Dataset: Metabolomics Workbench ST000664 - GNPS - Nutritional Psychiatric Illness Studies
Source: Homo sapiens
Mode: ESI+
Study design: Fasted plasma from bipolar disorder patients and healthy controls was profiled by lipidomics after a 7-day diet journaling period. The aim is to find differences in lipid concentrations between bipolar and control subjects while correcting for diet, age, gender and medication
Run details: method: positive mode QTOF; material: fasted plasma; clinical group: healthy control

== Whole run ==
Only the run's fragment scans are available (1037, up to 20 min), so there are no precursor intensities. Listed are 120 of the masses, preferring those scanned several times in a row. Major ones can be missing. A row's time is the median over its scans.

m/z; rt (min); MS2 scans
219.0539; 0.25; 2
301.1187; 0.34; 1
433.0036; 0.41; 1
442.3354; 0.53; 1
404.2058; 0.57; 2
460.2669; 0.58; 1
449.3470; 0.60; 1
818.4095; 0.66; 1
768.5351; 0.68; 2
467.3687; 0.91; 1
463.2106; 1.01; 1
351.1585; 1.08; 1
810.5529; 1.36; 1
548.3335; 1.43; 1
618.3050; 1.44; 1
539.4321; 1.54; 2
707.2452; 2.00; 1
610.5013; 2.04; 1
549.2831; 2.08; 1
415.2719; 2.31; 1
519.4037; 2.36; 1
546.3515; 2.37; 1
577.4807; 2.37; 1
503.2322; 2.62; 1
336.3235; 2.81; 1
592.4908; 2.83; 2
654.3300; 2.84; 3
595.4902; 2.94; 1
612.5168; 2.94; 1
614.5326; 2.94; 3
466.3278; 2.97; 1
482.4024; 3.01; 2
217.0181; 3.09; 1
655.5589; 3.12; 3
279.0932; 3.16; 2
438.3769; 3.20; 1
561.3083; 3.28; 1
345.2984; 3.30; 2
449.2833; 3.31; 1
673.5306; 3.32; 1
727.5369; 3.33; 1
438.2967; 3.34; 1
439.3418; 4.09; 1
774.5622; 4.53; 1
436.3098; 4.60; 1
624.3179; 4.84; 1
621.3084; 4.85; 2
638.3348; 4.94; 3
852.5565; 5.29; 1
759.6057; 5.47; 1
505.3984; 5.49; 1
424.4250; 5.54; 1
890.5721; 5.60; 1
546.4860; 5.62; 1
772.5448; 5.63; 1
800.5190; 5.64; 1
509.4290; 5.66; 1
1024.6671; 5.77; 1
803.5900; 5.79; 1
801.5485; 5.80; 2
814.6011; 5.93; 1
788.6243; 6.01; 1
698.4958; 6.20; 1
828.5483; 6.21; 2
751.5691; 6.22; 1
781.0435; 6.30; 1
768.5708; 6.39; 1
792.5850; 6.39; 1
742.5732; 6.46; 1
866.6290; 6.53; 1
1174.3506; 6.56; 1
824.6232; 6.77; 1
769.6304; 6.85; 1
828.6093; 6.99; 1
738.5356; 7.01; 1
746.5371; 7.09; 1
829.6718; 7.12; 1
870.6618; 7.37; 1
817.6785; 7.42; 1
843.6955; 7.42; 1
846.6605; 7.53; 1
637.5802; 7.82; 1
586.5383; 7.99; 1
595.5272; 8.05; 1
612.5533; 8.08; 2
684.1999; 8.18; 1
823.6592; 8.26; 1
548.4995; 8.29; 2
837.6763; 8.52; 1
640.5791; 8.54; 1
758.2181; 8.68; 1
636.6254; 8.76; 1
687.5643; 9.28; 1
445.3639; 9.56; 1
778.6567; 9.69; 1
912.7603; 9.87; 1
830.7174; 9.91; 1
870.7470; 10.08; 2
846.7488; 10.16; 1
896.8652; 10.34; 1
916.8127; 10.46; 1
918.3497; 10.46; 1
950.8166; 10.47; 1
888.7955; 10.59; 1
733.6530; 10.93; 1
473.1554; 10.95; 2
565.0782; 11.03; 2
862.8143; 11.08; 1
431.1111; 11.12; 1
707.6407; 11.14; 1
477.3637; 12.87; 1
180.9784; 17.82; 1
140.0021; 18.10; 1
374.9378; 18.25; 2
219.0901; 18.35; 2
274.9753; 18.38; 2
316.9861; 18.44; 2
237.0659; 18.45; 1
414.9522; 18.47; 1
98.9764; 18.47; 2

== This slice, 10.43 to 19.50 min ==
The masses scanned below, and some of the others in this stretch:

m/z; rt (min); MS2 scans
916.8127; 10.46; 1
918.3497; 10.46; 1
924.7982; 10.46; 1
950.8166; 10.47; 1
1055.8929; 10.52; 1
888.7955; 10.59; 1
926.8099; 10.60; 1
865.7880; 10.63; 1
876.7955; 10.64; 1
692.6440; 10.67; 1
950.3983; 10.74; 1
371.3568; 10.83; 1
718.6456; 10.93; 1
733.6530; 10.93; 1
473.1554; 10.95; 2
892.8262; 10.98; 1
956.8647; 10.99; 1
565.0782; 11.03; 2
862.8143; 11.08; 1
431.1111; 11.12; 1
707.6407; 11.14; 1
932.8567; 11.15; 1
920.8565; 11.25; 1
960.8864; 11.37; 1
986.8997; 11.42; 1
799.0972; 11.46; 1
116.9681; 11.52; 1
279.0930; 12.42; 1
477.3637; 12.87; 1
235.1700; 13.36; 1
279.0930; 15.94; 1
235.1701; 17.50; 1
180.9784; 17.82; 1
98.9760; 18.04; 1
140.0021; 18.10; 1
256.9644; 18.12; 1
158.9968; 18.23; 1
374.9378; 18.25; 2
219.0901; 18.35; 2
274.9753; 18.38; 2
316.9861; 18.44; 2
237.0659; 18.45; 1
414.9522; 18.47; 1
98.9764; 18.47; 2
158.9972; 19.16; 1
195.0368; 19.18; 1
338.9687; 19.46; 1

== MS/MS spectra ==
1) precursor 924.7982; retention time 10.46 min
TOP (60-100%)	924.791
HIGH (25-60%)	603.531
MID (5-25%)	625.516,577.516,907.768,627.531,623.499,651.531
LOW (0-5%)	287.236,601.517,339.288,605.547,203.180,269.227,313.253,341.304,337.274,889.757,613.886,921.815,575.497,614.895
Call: Precursor ion composition C59H106NO6+; no structure assigned.
Peaks:
- 651.531 C43H71O4+
- 625.516 C41H69O4+
- 605.547 C39H73O4+
- 603.531 C39H71O4+
- 601.517 C39H69O4+
- 577.516 C37H69O4+
- 341.304 C21H41O3+
- 339.288 C21H39O3+
- 313.253 C22H33O+
- 287.236 C20H31O+
- 269.227 C20H29+
- 203.180 C15H23+

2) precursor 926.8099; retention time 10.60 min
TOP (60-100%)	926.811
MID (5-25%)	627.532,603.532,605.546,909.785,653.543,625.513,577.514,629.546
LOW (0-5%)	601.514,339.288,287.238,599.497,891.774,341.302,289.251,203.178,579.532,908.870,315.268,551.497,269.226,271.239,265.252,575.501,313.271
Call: Formula only (level 4): ion C59H108NO6+; adduct uncertain.
Peaks:
- 926.811 C59H108NO6+ precursor
- 627.532 C41H71O4+
- 603.532 C39H71O4+
- 579.532 C37H71O4+
- 339.288 C21H39O3+
- 315.268 C22H35O+
- 287.238 C20H31O+
- 269.226 C20H29+
- 203.178 C15H23+

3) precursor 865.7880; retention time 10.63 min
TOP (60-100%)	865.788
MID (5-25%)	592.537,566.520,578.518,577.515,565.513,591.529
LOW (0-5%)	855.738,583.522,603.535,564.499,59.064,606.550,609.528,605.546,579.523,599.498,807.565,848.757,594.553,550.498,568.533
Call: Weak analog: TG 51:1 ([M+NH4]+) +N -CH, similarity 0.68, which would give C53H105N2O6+.

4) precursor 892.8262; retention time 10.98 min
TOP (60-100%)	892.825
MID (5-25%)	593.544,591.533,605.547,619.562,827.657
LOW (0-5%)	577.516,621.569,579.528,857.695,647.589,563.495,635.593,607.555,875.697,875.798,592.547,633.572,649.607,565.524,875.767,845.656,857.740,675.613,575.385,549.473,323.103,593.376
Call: Level 4: C56H110NO6+.
Peaks:
- 892.825 C56H110NO6+ precursor
- 619.562 C40H75O4+
- 605.547 C39H73O4+
- 591.533 C38H71O4+
- 577.516 C37H69O4+
- 565.524 C36H69O4+

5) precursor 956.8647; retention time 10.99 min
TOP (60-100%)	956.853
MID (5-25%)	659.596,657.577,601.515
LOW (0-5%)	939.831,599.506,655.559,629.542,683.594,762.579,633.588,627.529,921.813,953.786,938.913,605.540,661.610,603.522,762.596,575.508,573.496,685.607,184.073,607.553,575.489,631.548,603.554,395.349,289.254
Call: Ion formula C61H114NO6+; adduct and structure open. Estimated probability 1.00. Class: Glycerolipids.
Peaks:
- 683.594 C45H79O4+
- 661.610 C43H81O4+
- 659.596 C43H79O4+
- 633.588 C41H77O4+
- 603.554 C36H75O6+
- 599.506 C39H67O4+
- 575.508 C37H67O4+

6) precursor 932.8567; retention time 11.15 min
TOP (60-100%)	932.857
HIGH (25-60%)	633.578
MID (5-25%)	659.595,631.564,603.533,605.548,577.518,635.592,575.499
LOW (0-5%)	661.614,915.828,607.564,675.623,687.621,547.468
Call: The ion is best explained as C59H114NO6+.
Peaks:
- 932.857 C59H114NO6+ precursor
- 661.614 C43H81O4+
- 659.595 C43H79O4+
- 631.564 C41H75O4+
- 607.564 C39H75O4+
- 605.548 C39H73O4+
- 603.533 C39H71O4+
- 577.518 C37H69O4+

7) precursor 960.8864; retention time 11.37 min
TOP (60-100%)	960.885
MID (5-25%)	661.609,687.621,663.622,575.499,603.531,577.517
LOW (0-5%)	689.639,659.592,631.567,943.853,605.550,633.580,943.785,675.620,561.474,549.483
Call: Level 4: C61H118NO6+.
Peaks:
- 661.609 C43H81O4+
- 631.567 C41H75O4+
- 605.550 C39H73O4+
- 577.517 C37H69O4+

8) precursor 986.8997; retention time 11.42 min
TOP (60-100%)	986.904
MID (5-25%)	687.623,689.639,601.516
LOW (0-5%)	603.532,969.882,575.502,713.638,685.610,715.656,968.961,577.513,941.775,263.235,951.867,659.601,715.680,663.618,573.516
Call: Formula only (level 4): ion C63H120NO6+; adduct uncertain.
Peaks:
- 986.904 C63H120NO6+ precursor
- 969.882 C63H117O6+
- 715.656 C47H87O4+
- 685.610 C45H81O4+
- 603.532 C39H71O4+
- 601.516 C39H69O4+
- 575.502 C37H67O4+

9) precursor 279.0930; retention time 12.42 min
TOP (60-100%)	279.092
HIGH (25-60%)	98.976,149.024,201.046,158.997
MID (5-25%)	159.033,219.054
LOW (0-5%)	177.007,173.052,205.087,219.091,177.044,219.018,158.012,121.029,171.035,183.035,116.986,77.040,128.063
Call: Ion formula C18H16OP+; adduct and structure open.

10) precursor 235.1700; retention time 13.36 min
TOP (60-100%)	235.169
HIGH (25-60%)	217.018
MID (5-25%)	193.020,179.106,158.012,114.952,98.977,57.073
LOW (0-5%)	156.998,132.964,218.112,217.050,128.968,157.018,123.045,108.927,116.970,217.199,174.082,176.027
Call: C15H23O2+; most likely C15H22O2 as [M+H]+. No structure assigned.

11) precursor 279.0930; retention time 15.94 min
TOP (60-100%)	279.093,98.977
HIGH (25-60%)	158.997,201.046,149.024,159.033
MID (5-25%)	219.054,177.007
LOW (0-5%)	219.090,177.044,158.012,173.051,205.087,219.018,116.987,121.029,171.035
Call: Ion formula C18H16OP+; adduct and structure open. Some main peaks are unassigned, so the spectrum may be mixed.

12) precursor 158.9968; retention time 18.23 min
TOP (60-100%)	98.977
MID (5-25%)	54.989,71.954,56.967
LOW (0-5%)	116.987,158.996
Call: Reads as inorganic or metal-containing ion. Estimated probability 0.80.

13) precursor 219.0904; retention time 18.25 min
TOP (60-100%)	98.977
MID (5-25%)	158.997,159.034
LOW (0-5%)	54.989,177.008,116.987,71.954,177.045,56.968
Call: Reads as metal adduct ion. Estimated probability 0.71.

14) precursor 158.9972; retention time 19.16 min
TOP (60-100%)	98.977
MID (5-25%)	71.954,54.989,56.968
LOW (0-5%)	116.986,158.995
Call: Reads as inorganic or metal-containing ion. Estimated probability 0.80.

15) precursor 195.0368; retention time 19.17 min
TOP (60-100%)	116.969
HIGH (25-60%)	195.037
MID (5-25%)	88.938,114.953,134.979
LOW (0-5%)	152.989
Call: Reads as inorganic or metal-containing ion. Estimated probability 0.80.

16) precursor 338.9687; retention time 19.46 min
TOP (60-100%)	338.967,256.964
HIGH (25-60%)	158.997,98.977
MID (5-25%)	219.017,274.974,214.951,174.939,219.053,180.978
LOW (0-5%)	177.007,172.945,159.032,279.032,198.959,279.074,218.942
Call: Reads as inorganic or metal-containing ion. Estimated probability 0.80.

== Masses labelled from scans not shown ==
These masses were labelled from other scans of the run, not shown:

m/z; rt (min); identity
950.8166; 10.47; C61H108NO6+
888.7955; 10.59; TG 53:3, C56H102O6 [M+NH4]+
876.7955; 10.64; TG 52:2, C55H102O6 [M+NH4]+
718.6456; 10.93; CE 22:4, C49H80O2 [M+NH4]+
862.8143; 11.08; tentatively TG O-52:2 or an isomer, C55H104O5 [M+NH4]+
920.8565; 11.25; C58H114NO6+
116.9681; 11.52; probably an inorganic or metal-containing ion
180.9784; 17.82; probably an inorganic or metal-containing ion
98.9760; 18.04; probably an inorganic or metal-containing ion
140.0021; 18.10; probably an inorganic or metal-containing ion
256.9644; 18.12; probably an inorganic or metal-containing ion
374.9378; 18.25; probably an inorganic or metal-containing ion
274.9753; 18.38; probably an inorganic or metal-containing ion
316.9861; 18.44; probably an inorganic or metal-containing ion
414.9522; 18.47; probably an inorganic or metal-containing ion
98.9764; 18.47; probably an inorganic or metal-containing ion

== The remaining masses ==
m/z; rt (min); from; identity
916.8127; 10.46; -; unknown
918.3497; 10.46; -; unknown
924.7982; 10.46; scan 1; C59H106NO6+
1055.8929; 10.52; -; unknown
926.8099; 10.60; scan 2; C59H108NO6+
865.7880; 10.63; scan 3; unknown
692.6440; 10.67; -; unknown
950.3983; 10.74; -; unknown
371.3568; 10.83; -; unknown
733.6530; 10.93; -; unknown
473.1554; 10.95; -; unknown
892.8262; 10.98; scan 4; C56H110NO6+
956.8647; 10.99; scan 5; C61H114NO6+
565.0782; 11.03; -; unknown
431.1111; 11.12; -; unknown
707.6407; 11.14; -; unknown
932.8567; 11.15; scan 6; C59H114NO6+
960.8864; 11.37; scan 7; C61H118NO6+
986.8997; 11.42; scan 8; C63H120NO6+
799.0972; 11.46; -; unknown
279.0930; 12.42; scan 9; probably C18H16OP+
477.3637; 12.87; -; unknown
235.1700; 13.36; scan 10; probably C15H22O2 [M+H]+
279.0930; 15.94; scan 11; probably C18H16OP+ (the spectrum may be mixed)
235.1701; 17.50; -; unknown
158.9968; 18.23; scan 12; probably an inorganic or metal-containing ion
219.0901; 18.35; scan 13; probably a metal adduct ion
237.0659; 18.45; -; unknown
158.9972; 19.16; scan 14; probably an inorganic or metal-containing ion
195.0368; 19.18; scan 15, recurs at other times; probably an inorganic or metal-containing ion (perhaps background, or a peak's tail)
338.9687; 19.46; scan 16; probably an inorganic or metal-containing ion